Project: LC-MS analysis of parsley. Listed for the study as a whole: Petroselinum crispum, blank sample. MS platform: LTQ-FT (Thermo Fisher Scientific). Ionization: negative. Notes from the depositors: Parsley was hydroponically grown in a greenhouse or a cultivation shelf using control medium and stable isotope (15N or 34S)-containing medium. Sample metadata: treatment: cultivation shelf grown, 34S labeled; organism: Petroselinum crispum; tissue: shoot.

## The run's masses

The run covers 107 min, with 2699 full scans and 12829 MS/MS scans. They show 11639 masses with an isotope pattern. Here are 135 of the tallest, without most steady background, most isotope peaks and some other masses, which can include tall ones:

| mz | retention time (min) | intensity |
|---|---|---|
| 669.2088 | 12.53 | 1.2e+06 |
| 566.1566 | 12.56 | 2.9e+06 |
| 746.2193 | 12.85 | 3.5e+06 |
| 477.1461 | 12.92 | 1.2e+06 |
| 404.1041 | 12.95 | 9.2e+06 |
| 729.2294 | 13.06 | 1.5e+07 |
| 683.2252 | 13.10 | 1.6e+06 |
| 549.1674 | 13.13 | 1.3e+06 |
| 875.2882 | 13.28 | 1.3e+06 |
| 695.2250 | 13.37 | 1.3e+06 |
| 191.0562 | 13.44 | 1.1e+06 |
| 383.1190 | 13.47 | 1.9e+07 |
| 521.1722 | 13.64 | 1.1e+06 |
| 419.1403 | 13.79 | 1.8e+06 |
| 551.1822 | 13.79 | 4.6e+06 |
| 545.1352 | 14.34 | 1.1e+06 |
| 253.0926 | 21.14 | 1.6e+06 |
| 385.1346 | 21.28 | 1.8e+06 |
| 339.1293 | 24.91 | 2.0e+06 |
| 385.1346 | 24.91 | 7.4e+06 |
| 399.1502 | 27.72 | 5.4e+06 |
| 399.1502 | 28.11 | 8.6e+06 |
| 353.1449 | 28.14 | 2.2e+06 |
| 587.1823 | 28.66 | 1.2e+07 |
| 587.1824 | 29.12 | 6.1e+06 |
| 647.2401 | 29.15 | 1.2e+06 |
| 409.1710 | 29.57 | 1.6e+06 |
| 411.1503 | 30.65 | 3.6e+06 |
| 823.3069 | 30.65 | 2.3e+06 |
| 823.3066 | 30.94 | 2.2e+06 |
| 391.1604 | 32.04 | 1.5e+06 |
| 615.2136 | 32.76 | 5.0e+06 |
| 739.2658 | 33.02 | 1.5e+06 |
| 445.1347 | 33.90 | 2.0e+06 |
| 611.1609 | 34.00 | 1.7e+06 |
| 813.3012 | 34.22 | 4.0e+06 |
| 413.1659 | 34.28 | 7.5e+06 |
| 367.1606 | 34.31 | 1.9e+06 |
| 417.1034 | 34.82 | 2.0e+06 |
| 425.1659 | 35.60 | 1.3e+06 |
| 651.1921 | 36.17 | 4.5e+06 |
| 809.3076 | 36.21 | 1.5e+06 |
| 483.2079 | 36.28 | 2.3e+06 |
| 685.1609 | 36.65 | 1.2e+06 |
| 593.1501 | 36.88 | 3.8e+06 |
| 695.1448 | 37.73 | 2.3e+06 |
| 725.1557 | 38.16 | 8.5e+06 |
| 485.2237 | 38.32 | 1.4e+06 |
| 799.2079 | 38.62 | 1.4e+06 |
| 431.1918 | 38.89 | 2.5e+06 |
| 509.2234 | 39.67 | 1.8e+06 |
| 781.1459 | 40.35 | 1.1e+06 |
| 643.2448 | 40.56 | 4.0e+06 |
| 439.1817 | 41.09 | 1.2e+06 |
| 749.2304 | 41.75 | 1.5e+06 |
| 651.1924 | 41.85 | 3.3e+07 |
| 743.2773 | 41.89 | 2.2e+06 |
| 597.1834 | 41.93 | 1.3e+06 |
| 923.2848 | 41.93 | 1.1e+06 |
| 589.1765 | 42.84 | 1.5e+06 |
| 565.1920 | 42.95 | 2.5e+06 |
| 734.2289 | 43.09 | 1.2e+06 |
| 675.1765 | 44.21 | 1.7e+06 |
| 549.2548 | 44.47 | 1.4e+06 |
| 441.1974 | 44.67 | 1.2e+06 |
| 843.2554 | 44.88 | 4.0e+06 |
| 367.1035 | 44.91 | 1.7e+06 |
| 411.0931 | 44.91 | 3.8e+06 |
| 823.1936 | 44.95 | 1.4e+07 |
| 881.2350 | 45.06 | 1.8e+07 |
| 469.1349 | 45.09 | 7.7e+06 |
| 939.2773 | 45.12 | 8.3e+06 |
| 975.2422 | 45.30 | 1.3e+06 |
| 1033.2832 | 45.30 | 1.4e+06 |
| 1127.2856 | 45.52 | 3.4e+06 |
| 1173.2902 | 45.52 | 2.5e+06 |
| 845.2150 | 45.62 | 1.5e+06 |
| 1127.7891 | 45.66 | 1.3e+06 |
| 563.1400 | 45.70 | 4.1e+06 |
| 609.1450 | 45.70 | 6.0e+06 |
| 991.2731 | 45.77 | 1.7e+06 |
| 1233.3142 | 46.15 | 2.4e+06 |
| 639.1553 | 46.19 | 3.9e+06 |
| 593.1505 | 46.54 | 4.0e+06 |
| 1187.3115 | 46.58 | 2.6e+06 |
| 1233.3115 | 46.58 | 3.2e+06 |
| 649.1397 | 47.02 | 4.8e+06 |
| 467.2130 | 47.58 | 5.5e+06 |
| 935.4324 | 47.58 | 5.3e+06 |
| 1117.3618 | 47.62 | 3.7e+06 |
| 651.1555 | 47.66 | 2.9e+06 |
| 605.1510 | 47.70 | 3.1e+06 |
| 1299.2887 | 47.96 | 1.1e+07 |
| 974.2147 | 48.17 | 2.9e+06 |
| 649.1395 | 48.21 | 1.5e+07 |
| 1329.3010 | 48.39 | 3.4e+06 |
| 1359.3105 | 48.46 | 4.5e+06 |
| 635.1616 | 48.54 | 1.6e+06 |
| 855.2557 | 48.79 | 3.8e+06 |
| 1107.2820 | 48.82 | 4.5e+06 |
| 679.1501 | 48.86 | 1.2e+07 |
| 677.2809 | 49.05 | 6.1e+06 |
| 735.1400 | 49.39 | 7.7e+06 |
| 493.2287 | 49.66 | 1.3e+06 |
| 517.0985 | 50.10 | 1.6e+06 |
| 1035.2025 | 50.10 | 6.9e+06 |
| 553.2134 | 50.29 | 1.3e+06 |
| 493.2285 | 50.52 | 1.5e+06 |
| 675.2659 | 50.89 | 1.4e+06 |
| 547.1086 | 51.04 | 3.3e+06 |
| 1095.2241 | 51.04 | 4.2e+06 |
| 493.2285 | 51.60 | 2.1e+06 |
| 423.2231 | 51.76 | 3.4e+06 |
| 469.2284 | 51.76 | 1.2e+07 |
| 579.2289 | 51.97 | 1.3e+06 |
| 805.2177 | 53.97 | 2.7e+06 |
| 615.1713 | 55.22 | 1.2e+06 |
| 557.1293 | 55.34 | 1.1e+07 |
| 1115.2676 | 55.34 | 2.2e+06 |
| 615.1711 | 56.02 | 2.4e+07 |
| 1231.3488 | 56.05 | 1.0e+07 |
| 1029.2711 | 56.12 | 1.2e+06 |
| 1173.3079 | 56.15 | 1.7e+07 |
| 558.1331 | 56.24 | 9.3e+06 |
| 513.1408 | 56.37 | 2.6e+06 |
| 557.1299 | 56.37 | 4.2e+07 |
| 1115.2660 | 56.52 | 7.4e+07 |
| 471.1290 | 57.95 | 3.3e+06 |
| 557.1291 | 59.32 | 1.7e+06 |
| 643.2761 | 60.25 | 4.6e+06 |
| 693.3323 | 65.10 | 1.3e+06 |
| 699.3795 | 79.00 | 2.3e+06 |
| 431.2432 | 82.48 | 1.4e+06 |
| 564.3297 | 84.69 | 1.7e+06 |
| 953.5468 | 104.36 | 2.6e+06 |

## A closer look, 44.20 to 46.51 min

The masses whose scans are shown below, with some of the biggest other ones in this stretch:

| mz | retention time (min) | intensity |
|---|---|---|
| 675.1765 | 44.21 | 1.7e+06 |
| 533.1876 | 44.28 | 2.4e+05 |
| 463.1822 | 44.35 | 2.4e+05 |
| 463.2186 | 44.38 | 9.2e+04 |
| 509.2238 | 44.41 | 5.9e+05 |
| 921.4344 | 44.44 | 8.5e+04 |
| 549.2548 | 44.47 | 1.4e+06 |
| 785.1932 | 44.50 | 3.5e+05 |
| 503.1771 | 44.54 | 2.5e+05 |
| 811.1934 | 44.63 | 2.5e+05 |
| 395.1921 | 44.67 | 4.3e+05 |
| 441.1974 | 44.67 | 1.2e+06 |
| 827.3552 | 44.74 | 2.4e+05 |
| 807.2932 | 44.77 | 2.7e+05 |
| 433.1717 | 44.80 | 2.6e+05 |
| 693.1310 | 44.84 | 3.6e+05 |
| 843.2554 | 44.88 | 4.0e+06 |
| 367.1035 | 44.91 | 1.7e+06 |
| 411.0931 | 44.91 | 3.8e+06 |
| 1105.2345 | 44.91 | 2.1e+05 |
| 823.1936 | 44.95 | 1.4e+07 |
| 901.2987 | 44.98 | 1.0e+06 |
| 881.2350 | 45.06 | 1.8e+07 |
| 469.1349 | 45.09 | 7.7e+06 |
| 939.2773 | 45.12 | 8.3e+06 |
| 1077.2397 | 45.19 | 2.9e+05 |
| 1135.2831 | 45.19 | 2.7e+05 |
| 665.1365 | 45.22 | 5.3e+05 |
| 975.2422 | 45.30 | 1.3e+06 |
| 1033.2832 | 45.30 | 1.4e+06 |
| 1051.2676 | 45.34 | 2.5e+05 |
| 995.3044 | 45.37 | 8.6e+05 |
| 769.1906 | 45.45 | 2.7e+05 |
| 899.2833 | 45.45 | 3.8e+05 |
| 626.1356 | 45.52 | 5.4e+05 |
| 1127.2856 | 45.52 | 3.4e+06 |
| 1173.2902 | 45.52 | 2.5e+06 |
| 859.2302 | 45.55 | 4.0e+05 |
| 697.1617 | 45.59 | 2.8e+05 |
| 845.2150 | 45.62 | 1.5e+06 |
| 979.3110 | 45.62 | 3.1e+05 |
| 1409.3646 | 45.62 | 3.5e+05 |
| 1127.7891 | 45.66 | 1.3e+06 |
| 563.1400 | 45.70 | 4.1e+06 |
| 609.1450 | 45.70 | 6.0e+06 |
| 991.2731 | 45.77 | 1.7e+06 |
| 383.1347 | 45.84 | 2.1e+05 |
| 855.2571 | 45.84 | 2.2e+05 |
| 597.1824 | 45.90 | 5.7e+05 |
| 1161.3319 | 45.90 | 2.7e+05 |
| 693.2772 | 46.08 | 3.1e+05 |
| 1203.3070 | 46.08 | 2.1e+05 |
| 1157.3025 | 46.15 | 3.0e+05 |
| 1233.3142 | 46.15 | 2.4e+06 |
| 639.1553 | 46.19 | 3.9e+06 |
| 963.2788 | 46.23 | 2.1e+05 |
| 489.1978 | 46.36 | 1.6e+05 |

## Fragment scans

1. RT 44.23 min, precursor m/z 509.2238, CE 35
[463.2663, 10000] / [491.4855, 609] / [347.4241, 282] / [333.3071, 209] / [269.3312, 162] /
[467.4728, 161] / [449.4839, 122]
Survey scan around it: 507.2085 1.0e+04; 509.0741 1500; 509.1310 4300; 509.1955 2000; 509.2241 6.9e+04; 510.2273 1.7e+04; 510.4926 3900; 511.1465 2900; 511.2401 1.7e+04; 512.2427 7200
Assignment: Ion formula probably C22H37O13-. A better scan would help confirm this. Much of the strong signal is not assigned to this ion.

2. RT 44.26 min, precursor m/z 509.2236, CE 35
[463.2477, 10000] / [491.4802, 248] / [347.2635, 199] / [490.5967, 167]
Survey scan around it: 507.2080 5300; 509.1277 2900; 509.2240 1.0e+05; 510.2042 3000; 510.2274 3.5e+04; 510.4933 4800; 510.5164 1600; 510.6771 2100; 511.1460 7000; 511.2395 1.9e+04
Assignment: Ion formula probably C22H37O13-. A better scan would help confirm this. Much of the strong signal is not assigned to this ion.

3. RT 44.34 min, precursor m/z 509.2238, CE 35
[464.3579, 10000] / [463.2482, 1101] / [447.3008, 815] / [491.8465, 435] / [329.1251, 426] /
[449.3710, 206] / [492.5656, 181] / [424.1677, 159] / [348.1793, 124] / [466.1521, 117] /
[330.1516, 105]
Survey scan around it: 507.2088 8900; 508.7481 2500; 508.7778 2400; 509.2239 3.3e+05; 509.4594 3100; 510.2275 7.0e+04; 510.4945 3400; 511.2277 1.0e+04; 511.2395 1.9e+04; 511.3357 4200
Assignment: Ion formula probably C22H37O13-. A better scan would help confirm this. Much of the strong signal is not assigned to this ion.

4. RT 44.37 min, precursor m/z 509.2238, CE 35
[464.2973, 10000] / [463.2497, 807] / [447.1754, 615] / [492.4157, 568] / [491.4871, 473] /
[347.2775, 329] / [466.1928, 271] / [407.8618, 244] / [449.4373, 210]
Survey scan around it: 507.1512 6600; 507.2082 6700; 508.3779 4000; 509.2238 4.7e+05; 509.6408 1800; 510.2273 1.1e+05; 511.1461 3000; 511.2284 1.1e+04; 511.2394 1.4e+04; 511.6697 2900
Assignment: Ion formula probably C22H37O13-. A better scan would help confirm this. Much of the strong signal is not assigned to this ion.

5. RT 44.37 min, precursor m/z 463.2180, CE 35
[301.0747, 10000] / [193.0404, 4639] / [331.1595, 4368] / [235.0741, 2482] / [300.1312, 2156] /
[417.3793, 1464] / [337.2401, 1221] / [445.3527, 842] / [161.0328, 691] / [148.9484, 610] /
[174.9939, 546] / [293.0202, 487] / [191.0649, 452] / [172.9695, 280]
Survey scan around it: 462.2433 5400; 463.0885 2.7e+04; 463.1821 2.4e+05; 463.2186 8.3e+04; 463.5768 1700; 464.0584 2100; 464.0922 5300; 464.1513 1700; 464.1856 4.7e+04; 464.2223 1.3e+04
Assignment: Ion formula probably C21H35O11-. This ion alone may not settle the call. The spectrum may be mixed.

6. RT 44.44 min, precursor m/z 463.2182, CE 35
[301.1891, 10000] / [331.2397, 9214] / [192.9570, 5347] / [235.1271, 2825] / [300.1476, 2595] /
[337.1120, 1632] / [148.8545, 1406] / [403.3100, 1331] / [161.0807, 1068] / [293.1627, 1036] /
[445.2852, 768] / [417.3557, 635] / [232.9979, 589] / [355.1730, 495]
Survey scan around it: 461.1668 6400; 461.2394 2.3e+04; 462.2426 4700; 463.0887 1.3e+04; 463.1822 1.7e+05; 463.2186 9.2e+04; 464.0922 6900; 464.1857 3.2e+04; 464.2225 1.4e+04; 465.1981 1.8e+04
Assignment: Ion formula probably C21H35O11-. This ion alone may not settle the call. Much of the strong signal is not assigned to this ion. The spectrum may be mixed.

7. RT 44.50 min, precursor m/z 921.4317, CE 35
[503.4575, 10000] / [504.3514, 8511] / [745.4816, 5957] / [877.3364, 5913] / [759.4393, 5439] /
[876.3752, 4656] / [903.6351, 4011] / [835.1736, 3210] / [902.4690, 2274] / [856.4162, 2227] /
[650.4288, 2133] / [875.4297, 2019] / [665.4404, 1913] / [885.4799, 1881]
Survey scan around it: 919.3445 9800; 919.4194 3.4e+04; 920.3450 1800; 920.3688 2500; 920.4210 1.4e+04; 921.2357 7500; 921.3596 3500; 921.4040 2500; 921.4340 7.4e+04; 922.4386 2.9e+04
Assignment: Losses from the precursor: C2H7N to 876.3752, CH2O2 to 875.4297. No formula scored well. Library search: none.

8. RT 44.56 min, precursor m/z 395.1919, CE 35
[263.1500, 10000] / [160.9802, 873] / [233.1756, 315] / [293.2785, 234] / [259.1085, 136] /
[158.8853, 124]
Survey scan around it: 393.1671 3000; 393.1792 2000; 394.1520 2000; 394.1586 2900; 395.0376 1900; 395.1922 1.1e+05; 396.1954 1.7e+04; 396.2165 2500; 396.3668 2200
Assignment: Ion formula probably C17H31O10-.
Peak assignments: 263.1500 = C12H23O6- (C5H8O4 lost)

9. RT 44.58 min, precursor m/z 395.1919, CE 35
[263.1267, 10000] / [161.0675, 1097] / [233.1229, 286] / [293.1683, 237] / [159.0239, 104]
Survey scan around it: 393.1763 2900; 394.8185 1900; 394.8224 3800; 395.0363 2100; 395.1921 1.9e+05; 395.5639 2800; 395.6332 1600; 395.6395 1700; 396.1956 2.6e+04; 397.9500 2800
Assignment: Ion formula probably C17H31O10-. A better scan would help confirm this.

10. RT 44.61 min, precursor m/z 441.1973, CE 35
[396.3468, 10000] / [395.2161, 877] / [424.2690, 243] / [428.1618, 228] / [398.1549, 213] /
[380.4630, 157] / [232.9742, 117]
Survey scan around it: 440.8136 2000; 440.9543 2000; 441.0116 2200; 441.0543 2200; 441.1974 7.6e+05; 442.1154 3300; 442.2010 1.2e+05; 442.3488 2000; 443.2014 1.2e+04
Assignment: Ion formula probably C18H33O12-. This ion alone may not settle the call. Much of the strong signal is not assigned to this ion.

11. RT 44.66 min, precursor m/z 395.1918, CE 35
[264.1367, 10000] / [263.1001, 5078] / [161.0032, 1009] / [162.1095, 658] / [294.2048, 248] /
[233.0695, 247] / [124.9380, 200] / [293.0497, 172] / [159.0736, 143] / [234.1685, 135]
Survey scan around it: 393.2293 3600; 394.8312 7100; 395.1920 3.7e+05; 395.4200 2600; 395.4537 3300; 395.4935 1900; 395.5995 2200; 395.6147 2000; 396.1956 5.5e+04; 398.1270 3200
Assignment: Ion formula probably C17H31O10-. A better scan would help confirm this.
Peak assignments: 264.1367 = C15H20O4-•

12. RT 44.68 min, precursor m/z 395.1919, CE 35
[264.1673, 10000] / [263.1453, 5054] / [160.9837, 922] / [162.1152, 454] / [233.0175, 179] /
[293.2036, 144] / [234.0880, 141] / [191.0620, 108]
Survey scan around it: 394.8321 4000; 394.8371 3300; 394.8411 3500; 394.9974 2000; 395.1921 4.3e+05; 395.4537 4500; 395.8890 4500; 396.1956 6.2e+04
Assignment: Ion formula probably C17H31O10-. A better scan would help confirm this. Much of the strong signal is not assigned to this ion.

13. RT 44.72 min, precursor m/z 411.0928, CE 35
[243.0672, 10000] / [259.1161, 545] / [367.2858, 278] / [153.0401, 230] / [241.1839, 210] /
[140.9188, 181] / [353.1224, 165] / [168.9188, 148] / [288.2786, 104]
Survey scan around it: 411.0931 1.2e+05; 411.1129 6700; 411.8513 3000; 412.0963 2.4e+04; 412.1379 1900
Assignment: Ranked ion formulas (unconfirmed): C19H23O6S2-, score 0.23. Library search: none.

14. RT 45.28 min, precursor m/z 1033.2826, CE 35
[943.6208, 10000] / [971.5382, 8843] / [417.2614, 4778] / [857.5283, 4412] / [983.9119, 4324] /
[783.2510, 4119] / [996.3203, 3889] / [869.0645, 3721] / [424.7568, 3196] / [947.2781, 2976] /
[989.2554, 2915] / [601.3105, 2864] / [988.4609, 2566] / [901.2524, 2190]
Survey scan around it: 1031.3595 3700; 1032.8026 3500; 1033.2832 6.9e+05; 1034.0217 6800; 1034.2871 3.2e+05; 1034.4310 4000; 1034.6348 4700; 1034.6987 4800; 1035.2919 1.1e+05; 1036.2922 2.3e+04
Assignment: Ion formula probably C47H53O26-. Much of the strong signal is not assigned to this ion.

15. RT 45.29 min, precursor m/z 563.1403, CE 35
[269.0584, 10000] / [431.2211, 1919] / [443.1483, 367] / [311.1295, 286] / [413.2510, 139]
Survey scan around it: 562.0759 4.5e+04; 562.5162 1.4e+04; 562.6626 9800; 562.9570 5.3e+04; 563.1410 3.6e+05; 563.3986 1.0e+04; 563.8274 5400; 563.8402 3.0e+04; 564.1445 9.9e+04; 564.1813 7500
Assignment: The ion is C26H27O14-. A better scan would help confirm this.

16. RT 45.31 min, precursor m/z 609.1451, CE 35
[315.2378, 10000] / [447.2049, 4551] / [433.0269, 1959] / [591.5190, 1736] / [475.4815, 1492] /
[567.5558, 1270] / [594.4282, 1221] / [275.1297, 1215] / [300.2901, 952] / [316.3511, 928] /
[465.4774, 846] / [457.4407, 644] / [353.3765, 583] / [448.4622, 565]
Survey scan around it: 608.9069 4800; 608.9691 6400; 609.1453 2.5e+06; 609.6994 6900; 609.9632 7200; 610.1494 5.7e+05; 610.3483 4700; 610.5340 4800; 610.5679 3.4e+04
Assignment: Ion formula probably C27H29O16-. A better scan would help confirm this. Much of the strong signal is not assigned to this ion.

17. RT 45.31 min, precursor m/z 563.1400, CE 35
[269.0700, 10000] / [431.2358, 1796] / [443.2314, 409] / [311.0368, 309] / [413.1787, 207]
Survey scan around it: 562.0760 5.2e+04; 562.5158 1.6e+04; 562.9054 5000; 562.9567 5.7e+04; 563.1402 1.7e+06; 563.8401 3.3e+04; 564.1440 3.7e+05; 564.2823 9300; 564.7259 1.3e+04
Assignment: The ion is C26H27O14-. A better scan would help confirm this. Much of the strong signal is not assigned to this ion.

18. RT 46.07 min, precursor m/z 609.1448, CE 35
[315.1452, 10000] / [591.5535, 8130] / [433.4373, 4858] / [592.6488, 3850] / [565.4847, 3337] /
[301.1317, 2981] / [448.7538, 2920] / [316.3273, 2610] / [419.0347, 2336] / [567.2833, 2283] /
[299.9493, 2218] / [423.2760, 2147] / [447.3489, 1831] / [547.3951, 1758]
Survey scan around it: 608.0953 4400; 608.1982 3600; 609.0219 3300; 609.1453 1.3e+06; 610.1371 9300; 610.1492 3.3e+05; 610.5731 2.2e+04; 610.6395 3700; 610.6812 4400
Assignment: Ion formula probably C27H29O16-. A better scan would help confirm this. Much of the strong signal is not assigned to this ion.

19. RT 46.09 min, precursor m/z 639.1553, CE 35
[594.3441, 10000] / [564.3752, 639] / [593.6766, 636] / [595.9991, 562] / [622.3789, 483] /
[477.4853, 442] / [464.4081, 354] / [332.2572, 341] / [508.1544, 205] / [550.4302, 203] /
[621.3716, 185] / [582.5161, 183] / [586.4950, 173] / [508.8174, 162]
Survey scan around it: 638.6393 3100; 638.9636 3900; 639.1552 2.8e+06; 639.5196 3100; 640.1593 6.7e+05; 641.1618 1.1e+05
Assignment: Ion formula probably C28H31O17-. A better scan would help confirm this. Much of the strong signal is not assigned to this ion.

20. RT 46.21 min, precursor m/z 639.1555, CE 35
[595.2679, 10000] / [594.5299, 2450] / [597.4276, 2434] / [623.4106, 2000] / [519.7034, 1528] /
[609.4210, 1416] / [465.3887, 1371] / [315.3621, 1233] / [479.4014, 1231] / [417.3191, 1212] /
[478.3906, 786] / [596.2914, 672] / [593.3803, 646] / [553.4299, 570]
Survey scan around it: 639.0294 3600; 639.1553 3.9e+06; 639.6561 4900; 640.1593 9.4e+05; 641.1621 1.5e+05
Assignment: Ion formula probably C28H31O17-. Much of the strong signal is not assigned to this ion.

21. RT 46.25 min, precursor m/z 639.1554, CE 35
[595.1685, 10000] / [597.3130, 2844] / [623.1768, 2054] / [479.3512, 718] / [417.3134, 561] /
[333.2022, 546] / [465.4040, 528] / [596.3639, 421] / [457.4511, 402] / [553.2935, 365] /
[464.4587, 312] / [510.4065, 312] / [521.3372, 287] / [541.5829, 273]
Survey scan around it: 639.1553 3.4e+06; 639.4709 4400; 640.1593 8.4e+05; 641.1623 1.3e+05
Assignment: The ion is C28H31O17-.
Peak assignments: 595.1685 = C27H31O15- (CO2 lost)

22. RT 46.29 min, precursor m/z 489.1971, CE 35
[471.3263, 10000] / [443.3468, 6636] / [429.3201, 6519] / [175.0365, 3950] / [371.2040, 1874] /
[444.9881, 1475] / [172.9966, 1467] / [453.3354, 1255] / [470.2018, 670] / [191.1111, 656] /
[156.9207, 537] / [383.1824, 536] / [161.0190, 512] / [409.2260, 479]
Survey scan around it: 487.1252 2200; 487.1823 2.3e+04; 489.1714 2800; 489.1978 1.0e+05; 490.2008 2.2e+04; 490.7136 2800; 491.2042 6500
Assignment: Ion formula probably C22H33O12-. A better scan would help confirm this. Much of the strong signal is not assigned to this ion.

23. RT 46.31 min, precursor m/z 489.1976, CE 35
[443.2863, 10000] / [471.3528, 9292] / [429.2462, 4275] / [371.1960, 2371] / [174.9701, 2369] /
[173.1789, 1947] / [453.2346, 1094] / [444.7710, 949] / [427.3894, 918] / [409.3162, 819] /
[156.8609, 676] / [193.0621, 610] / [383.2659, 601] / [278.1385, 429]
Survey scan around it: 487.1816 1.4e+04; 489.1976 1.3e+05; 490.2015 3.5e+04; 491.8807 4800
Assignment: Ion formula probably C22H33O12-. A better scan would help confirm this. Much of the strong signal is not assigned to this ion.

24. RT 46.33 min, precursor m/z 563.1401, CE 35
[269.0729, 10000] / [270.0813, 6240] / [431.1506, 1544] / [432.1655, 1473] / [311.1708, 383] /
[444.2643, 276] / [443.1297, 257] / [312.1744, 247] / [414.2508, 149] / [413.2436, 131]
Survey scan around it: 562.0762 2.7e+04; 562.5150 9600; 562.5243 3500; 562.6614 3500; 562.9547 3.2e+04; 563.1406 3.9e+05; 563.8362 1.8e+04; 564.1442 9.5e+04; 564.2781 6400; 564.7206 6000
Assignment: The ion is C26H27O14-. A better scan would help confirm this. Much of the strong signal is not assigned to this ion.

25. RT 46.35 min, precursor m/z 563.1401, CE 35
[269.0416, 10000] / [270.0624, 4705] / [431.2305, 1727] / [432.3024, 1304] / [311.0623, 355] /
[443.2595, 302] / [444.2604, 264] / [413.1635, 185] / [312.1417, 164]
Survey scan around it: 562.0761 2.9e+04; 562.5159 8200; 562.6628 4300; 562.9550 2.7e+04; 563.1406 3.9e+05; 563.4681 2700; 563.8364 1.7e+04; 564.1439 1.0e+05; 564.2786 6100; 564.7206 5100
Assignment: The ion is C26H27O14-. A better scan would help confirm this.

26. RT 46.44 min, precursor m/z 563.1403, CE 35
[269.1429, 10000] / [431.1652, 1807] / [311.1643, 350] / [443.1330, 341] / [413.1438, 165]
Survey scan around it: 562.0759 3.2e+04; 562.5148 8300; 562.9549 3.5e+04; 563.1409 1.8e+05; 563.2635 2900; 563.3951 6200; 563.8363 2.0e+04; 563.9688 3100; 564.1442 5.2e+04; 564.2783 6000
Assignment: The ion is C26H27O14-. A better scan would help confirm this. Much of the strong signal is not assigned to this ion.

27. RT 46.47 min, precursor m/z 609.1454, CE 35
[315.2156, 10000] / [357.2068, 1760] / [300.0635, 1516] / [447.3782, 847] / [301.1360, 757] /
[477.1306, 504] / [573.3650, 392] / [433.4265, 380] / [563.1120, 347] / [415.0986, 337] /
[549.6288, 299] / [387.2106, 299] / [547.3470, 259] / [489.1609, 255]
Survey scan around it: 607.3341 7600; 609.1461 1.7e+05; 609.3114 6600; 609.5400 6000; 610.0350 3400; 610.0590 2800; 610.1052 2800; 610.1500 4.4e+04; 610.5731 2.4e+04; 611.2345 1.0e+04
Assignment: The ion is C27H29O16-. A better scan would help confirm this. Much of the strong signal is not assigned to this ion.

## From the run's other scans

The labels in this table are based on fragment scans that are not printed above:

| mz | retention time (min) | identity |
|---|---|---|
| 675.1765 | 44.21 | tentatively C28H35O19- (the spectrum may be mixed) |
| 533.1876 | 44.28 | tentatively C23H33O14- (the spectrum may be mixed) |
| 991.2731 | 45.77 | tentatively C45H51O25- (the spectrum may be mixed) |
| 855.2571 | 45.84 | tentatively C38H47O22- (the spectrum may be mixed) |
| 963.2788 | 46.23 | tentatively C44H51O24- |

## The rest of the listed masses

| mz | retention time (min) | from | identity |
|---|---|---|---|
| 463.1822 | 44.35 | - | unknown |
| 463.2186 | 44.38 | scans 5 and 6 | tentatively C21H35O11- (the spectrum may be mixed) |
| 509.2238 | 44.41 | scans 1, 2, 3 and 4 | tentatively C22H37O13- (the spectrum may be mixed) |
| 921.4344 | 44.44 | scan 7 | unknown |
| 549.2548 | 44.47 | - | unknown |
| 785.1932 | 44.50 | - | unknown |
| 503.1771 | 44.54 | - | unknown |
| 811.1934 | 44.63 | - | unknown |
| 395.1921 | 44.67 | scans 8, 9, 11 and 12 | tentatively C17H31O10- |
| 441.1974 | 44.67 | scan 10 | tentatively C18H33O12- (the spectrum may be mixed) |
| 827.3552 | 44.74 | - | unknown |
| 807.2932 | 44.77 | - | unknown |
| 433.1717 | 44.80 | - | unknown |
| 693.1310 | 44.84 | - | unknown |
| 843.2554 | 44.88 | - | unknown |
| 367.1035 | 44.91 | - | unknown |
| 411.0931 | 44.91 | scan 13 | unknown |
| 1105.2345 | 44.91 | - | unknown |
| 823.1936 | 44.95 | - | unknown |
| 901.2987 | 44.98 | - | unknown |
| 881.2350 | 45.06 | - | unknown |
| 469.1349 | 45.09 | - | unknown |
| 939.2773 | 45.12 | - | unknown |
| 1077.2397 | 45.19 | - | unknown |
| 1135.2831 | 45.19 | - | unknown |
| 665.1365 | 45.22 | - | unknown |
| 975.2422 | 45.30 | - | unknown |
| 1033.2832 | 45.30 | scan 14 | tentatively C47H53O26- (the spectrum may be mixed) |
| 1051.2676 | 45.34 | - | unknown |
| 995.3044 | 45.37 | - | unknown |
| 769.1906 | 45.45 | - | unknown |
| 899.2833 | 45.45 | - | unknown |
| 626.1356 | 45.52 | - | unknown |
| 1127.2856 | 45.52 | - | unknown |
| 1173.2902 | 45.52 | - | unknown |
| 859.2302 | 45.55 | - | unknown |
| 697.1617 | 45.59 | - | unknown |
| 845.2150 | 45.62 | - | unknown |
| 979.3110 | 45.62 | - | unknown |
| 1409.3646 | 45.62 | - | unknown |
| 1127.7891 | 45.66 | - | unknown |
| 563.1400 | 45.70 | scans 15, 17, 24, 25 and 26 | probably C26H27O14- |
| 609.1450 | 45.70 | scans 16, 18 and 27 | tentatively C27H29O16- (the spectrum may be mixed) |
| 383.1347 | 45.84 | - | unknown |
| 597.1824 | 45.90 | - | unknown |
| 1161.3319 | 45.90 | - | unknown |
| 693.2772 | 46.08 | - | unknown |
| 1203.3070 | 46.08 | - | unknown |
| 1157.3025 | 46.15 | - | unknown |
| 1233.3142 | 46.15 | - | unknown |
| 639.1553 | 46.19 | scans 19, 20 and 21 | tentatively C28H31O17- (the spectrum may be mixed) |
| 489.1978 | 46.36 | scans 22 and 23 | tentatively C22H33O12- (the spectrum may be mixed) |